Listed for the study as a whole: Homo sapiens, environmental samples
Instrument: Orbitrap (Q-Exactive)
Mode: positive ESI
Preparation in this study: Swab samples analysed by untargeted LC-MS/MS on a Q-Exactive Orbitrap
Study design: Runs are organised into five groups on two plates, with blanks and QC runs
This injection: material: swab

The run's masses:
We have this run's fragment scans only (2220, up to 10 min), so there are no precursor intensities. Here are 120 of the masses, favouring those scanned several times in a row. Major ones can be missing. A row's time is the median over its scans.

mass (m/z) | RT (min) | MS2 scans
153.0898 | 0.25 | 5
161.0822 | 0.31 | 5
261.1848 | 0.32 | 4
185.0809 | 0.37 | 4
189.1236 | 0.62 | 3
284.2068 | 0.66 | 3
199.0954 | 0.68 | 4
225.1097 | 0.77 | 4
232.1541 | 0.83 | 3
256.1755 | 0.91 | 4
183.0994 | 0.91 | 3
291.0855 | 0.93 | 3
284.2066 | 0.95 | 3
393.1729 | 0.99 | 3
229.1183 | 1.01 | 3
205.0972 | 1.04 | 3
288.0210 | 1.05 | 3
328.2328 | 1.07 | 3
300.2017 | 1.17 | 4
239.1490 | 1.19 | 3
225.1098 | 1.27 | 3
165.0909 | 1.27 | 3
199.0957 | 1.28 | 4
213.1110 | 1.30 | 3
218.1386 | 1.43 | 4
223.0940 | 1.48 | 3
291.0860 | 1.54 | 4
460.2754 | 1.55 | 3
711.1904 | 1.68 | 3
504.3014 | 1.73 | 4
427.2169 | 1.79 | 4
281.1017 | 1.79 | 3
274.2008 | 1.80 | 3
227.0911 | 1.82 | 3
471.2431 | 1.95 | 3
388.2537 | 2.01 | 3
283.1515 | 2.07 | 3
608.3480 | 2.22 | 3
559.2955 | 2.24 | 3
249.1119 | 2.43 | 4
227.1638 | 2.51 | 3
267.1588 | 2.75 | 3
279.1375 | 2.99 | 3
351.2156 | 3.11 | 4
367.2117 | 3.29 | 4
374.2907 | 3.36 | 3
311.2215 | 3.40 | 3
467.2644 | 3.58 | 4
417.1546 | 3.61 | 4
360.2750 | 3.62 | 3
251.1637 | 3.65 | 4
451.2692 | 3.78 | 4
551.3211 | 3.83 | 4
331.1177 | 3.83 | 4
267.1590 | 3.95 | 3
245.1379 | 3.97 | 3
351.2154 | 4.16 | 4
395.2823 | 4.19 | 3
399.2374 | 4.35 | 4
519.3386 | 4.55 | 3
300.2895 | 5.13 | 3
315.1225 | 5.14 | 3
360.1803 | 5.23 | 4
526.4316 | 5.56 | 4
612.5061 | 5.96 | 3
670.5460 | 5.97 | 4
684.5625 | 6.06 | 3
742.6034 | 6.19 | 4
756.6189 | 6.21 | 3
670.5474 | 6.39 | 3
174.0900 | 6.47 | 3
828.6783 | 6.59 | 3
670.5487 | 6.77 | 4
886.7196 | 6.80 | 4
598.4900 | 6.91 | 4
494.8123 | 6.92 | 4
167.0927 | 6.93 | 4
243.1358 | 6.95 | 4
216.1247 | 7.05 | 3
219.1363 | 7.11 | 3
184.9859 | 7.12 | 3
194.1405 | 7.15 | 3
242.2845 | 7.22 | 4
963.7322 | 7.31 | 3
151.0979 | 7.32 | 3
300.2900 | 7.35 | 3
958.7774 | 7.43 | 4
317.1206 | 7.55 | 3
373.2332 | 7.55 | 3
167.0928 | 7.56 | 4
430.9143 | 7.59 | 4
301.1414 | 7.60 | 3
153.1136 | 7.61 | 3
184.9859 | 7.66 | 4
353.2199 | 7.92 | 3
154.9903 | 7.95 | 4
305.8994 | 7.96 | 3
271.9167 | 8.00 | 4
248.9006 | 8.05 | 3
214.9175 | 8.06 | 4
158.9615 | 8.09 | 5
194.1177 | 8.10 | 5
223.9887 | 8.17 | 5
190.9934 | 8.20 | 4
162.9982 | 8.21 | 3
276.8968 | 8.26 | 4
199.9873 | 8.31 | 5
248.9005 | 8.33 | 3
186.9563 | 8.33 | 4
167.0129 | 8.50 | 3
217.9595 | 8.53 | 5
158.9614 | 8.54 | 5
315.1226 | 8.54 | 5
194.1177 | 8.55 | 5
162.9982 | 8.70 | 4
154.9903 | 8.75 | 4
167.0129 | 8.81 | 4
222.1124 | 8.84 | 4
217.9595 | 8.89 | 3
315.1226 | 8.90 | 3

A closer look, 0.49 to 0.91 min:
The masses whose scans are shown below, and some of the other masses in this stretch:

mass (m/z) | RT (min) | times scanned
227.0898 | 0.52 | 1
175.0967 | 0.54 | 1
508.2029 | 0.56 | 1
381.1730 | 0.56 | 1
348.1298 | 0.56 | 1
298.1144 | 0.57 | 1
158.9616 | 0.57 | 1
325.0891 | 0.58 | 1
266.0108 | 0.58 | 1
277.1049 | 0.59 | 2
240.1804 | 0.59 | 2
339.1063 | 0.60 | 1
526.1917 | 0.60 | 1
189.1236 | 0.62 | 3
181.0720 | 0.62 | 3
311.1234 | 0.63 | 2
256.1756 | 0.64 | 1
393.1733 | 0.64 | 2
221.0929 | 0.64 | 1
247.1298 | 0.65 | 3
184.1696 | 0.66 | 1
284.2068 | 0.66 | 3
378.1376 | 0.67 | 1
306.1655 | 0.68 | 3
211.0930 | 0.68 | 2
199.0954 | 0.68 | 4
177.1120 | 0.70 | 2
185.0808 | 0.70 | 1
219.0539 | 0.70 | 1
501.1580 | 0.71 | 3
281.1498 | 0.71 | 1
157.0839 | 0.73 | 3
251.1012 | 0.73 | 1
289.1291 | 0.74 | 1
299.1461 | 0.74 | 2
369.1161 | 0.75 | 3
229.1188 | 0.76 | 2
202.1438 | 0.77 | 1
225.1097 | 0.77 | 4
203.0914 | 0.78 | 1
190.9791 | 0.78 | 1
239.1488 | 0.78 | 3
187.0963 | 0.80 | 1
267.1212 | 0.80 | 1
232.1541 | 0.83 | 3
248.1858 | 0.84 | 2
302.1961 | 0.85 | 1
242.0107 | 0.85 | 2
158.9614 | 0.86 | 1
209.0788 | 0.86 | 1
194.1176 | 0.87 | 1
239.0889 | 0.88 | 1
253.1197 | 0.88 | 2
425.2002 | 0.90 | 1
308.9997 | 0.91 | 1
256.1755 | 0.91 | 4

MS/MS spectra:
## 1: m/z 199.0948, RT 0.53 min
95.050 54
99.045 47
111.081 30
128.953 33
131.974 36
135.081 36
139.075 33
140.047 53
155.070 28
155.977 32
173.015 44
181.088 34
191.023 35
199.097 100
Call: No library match. Formula: undetermined. Small ions: 155.070 C8H11O3+, 135.081 C9H11O+.

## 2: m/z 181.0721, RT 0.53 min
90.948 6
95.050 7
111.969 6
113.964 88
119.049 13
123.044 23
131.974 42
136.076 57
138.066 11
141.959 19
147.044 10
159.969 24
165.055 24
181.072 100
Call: Ion formula probably C7H9N4O2+.

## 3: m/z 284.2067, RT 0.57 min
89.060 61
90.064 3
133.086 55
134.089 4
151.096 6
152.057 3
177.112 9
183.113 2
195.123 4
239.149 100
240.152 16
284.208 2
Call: Assigned ions: 239.149 C10H23O6+, 133.086 C6H13O3+, 89.060 C4H9O2+. [M+NH4]+ of C12H26O6; best candidate, uncertain: 3,6,9,12,15-Pentaoxaheptadecan-1-ol, CCOCCOCCOCCOCCOCCO. Class: Organooxygen compounds.
Chance of each structure for C12H26O6 [M+NH4]+:
3,6,9,12,15-Pentaoxaheptadecan-1-ol, CCOCCOCCOCCOCCOCCO 55%
not listed 45%

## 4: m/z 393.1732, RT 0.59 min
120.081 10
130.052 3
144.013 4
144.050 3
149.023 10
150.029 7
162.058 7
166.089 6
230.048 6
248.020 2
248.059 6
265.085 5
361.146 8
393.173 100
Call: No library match. Formula: undetermined. Precursor loses CH4O to 361.146. Small ions: 120.081 C8H10N+.

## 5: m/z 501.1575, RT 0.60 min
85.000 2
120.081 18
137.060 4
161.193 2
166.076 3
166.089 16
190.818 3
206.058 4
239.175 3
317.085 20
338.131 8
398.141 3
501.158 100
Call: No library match. Formula: undetermined. Small ions: 137.060 C8H9O2+, 120.081 C8H10N+.

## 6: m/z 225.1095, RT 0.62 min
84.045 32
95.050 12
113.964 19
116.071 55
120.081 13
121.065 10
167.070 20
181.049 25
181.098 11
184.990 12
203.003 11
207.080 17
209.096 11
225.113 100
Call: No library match. Formula: undetermined. Small ions: 116.071 C5H10NO2+.

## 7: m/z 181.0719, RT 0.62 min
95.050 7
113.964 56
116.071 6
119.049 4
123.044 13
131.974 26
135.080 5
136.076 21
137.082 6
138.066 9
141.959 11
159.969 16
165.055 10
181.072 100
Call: Fragments: 138.066 C6H8N3O+, 137.082 C6H9N4+. Ion formula probably C7H9N4O2+.

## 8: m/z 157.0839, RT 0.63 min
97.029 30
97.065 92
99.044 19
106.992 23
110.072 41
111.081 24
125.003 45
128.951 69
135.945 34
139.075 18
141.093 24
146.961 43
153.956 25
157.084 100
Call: Ion formula probably C6H14NaO3+. This spectrum alone may not be enough to confirm it. Some main peaks are unassigned, so the spectrum may be mixed.

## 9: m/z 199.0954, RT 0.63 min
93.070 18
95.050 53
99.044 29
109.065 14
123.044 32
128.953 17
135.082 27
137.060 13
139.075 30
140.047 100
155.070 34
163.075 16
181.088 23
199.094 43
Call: Ion C10H15O4+, likely [M+H]+ of C10H14O4; structure open. A better scan would help confirm this.

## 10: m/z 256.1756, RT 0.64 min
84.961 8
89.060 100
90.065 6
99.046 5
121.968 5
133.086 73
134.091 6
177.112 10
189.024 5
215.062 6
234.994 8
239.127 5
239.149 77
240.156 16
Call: Ion formula probably C10H26NO6+. A better scan would help confirm this.
Chance of each structure for C10H22O6 [M+NH4]+:
pentaethylene glycol, OCCOCCOCCOCCOCCO 14%
not listed 86%

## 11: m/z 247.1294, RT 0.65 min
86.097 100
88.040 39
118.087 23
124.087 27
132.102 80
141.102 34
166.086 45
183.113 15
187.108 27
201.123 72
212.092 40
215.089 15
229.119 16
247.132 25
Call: Assigned product ions: 201.123 C9H17N2O3+, 132.102 C6H14NO2+, 86.097 C5H12N+. Ion C10H19N2O5+, likely [M+H]+ of C10H18N2O5; structure open. Class: Carboxylic acids and derivatives.

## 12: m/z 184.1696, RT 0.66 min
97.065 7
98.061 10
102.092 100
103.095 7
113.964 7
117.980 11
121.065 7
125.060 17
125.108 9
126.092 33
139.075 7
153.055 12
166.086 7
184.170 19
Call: Fragments: 126.092 C7H12NO+, 102.092 C5H12NO+, 98.061 C5H8NO+. Ion C11H22NO+, likely [M+H]+ of C11H21NO; structure open.

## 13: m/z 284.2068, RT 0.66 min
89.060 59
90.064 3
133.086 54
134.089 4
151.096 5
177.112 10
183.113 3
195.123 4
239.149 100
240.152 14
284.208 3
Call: Peaks explained: 239.149 C10H23O6+, 133.086 C6H13O3+, 89.060 C4H9O2+. [M+NH4]+ of C12H26O6; best candidate, uncertain: 3,6,9,12,15-Pentaoxaheptadecan-1-ol, CCOCCOCCOCCOCCOCCO. Class: Organooxygen compounds.
Chance of each structure for C12H26O6 [M+NH4]+:
3,6,9,12,15-Pentaoxaheptadecan-1-ol, CCOCCOCCOCCOCCOCCO 55%
not listed 45%

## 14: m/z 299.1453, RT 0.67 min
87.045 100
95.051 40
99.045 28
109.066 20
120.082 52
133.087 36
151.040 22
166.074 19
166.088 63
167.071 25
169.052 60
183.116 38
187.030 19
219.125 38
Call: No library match. Formula: undetermined. Small ions: 133.087 C6H13O3+.

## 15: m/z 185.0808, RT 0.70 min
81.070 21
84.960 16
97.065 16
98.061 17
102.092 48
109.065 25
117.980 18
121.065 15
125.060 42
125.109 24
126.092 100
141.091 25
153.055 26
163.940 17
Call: Fragment formulas: 153.055 C8H9O3+, 125.060 C7H9O2+. Ion C9H13O4+, likely [M+H]+ of C9H12O4; structure open.

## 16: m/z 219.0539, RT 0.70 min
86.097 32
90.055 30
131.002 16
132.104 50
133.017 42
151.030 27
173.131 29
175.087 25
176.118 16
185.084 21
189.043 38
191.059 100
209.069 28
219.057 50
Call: Reads as iron adduct ion (FeC5H15N4O2+). A better scan would help confirm this.

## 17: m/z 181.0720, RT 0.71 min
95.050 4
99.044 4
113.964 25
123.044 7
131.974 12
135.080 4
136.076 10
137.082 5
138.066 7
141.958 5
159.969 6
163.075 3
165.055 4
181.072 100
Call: Ion formula probably C7H9N4O2+.

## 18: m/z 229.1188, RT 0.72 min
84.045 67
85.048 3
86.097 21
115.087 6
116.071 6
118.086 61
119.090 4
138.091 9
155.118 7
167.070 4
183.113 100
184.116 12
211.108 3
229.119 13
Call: Fragments: 183.113 C9H15N2O2+, 155.118 C8H15N2O+, 138.091 C8H12NO+, 118.086 C5H12NO2+, 86.097 C5H12N+, 84.045 C4H6NO+. [M+H]+ of C10H16N2O4. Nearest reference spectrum Pyroglutamylvaline, CC(C)C(NC(=O)C1CCC(=O)N1)C(=O)O; the fit is partial, so an isomer is as likely. Class: Organic acids and derivatives / Carboxylic acids and derivatives.

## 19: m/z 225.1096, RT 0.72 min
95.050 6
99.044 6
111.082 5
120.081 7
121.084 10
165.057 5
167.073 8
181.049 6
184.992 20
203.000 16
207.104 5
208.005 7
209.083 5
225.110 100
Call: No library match. Formula: undetermined. Small ions: 120.081 C8H10N+, 99.044 C5H7O2+.

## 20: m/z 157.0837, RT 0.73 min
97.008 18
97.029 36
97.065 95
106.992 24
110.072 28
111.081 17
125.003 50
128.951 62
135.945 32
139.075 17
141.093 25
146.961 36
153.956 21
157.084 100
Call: Ion formula probably C6H14NaO3+. This spectrum alone may not be enough to confirm it. Some main peaks are unassigned, so the spectrum may be mixed.

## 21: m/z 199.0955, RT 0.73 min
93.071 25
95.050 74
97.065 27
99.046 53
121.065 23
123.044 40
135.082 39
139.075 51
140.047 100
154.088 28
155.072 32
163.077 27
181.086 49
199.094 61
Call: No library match. Formula: undetermined. Precursor loses H2O to 181.086, C2H4O2 to 139.075. Small ions: 123.044 C7H7O2+, 121.065 C8H9O+, 97.065 C6H9O+, 95.050 C6H7O+.

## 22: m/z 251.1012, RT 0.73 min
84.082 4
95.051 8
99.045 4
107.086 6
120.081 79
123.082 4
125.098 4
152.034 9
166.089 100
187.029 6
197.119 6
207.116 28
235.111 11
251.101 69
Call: Appears at about the same time as scan 18, and together they fit one molecule, C10H16N2O4, as [M+H]+ there and [M+Na]+ here. Without that clue: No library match. Formula: undetermined. Small ions: 120.081 C8H10N+.

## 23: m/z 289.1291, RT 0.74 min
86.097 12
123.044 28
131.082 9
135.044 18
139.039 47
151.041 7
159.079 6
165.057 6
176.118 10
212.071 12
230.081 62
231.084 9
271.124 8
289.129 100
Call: Fragment formulas: 230.081 C13H12NO3+, 139.039 C7H7O3+, 123.044 C7H7O2+. Ion C14H17N4O3+, likely [M+H]+ of C14H16N4O3; structure open.

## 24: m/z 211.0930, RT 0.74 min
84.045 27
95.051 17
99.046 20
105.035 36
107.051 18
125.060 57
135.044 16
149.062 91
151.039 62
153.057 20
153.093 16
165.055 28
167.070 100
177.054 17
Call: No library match. Formula: undetermined.

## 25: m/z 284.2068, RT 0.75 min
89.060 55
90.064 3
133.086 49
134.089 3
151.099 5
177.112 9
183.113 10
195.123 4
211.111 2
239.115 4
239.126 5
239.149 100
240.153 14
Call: Fragments: 239.149 C10H23O6+, 89.060 C4H9O2+. [M+NH4]+ of C12H26O6; best candidate, uncertain: 3,6,9,12,15-Pentaoxaheptadecan-1-ol, CCOCCOCCOCCOCCOCCO. Class: Organooxygen compounds.
Chance of each structure for C12H26O6 [M+NH4]+:
3,6,9,12,15-Pentaoxaheptadecan-1-ol, CCOCCOCCOCCOCCOCCO 54%
not listed 46%

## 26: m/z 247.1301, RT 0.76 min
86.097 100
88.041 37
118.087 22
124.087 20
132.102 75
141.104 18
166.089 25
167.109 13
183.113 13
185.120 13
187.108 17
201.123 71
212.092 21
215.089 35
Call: Ion C10H19N2O5+, likely [M+H]+ of C10H18N2O5; structure open. Class: Carboxylic acids and derivatives.

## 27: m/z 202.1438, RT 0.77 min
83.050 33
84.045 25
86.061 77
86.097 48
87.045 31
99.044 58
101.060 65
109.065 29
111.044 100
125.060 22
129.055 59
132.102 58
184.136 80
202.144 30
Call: Assigned ions: 111.044 C6H7O2+, 101.060 C5H9O2+, 86.061 C4H8NO+. Ion C10H20NO3+, likely [M+H]+ of C10H19NO3; structure open.

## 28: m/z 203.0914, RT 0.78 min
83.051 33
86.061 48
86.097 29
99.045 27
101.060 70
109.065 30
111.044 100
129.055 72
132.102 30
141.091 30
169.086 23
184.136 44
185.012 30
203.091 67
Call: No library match. Formula: undetermined. Small ions: 141.091 C8H13O2+, 129.055 C6H9O3+, 111.044 C6H7O2+, 101.060 C5H9O2+, 86.061 C4H8NO+.

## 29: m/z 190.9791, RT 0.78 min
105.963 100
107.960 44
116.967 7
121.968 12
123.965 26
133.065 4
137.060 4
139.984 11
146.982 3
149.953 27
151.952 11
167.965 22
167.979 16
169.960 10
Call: Likely inorganic or metal-containing ion.

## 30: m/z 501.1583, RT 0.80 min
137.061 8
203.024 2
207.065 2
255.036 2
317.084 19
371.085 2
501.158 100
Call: Composition C20H30NaO13+; not identified further. A better scan would help confirm this.
Chance of each structure for C20H30O13 [M+Na]+:
Kelampayoside A, COc1cc(OC2OC(COC3OCC(O)(CO)C3O)C(O)C(O)C2O)cc(OC)c1OC 33%
COc1cc(OC2OC(COC3OCC(O)C(O)C3O)C(O)C(O)C2O)cc(OC)c1OC 3%
COc1cc(OC)c(OC2OC(COC3OCC(O)(CO)C3O)C(O)C(O)C2O)c(OC)c1 3%
not listed 61%

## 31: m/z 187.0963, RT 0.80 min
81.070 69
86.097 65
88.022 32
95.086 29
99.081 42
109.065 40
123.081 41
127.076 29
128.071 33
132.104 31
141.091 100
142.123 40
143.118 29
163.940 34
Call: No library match. Formula: undetermined. Precursor loses CH2O2 to 141.091, C2H4O2 to 127.076, CH2O2 + H2O to 123.081. Small ions: 141.091 C8H13O2+, 123.081 C8H11O+, 109.065 C7H9O+, 99.081 C6H11O+, 81.070 C6H9+.

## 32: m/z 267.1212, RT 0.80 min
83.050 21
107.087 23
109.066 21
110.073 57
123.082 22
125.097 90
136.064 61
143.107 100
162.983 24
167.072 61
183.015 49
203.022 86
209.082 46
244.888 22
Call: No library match. Formula: undetermined. Small ions: 143.107 C8H15O2+, 125.097 C8H13O+.

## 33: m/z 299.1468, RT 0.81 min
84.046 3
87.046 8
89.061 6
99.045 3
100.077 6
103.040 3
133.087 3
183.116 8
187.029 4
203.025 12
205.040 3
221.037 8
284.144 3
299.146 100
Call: Ion formula probably C13H24NaO6+. A better scan would help confirm this.

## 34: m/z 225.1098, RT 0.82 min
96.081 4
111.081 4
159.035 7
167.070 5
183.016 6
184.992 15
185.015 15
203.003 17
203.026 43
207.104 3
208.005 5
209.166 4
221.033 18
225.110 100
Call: Ion formula probably C10H18NaO4+.

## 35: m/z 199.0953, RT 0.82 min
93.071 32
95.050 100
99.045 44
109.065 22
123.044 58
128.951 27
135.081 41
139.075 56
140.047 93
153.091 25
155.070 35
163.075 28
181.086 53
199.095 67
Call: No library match. Formula: undetermined. Precursor loses H2O to 181.086, 2 H2O to 163.075, C2H4O2 to 139.075, CH2O2 + H2O to 135.081. Small ions: 155.070 C8H11O3+, 135.081 C9H11O+, 123.044 C7H7O2+, 99.045 C5H7O2+, 95.050 C6H7O+.

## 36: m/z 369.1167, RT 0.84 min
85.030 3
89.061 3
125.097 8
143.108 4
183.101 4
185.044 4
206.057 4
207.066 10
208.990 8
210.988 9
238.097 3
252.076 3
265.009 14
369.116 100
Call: Composition C15H22NaO9+; not identified further. A better scan would help confirm this.

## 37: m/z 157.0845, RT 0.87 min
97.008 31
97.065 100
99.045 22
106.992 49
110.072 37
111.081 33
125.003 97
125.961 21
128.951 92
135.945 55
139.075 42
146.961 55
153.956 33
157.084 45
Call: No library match. Formula: undetermined. Small ions: 111.081 C7H11O+, 99.045 C5H7O2+, 97.065 C6H9O+.

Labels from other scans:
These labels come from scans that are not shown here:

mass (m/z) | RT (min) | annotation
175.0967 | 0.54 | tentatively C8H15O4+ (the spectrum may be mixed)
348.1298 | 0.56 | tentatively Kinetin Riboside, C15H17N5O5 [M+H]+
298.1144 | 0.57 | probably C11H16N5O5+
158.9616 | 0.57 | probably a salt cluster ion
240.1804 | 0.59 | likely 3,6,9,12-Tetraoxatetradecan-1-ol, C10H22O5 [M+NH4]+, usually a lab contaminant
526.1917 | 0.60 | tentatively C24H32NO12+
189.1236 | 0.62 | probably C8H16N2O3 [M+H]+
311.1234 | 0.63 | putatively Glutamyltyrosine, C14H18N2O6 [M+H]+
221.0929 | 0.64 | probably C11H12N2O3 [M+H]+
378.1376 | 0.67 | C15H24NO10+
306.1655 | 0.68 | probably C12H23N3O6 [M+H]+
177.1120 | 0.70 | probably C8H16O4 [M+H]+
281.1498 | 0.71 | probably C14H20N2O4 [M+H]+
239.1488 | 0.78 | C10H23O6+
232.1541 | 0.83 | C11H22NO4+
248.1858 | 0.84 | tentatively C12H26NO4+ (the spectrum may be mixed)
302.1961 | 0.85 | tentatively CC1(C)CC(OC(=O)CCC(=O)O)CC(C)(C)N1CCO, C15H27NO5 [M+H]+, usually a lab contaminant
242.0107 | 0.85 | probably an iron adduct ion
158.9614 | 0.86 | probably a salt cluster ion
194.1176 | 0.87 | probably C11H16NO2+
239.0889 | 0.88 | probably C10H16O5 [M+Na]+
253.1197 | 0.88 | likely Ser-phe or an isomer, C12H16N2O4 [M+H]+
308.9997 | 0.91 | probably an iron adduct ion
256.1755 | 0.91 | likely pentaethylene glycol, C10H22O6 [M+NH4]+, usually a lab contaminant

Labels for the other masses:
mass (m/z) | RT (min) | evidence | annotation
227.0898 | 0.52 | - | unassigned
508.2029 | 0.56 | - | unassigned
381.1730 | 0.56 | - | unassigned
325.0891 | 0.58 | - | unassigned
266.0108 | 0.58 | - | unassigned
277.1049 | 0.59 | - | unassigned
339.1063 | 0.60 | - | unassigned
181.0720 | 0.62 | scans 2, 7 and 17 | tentatively C7H9N4O2+
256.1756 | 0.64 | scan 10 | tentatively C10H26NO6+
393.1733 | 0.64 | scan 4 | unassigned
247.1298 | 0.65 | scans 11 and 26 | probably C10H18N2O5 [M+H]+
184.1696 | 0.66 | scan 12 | probably C11H21NO [M+H]+
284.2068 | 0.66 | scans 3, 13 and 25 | tentatively 3,6,9,12,15-Pentaoxaheptadecan-1-ol, C12H26O6 [M+NH4]+, usually a lab contaminant
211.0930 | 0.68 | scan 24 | unassigned
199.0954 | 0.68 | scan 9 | probably C10H14O4 [M+H]+
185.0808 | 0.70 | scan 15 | probably C9H12O4 [M+H]+
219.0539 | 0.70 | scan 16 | probably an iron adduct ion
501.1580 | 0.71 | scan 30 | probably C20H30NaO13+
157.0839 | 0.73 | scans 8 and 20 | tentatively C6H14NaO3+ (the spectrum may be mixed)
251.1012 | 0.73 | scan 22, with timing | probably [M+Na]+ of the molecule that gives 229.1188 (tentatively Pyroglutamylvaline or an isomer)
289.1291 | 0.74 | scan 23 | probably C14H16N4O3 [M+H]+
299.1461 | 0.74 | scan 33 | tentatively C13H24NaO6+
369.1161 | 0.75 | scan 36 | probably C15H22NaO9+
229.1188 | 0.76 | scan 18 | tentatively Pyroglutamylvaline or an isomer, C10H16N2O4 [M+H]+
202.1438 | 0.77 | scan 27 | probably C10H19NO3 [M+H]+
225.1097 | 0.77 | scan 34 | tentatively C10H18NaO4+
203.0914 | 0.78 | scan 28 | unassigned
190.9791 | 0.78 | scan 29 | probably an inorganic or metal-containing ion
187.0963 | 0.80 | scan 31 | unassigned
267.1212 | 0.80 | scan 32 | unassigned
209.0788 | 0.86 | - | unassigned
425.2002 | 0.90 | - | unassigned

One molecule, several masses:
- At 0.76 min, 2 masses probably come from one molecule, tentatively Pyroglutamylvaline or an isomer (C10H16N2O4): 229.1188 [M+H]+ and 251.1012 [M+Na]+.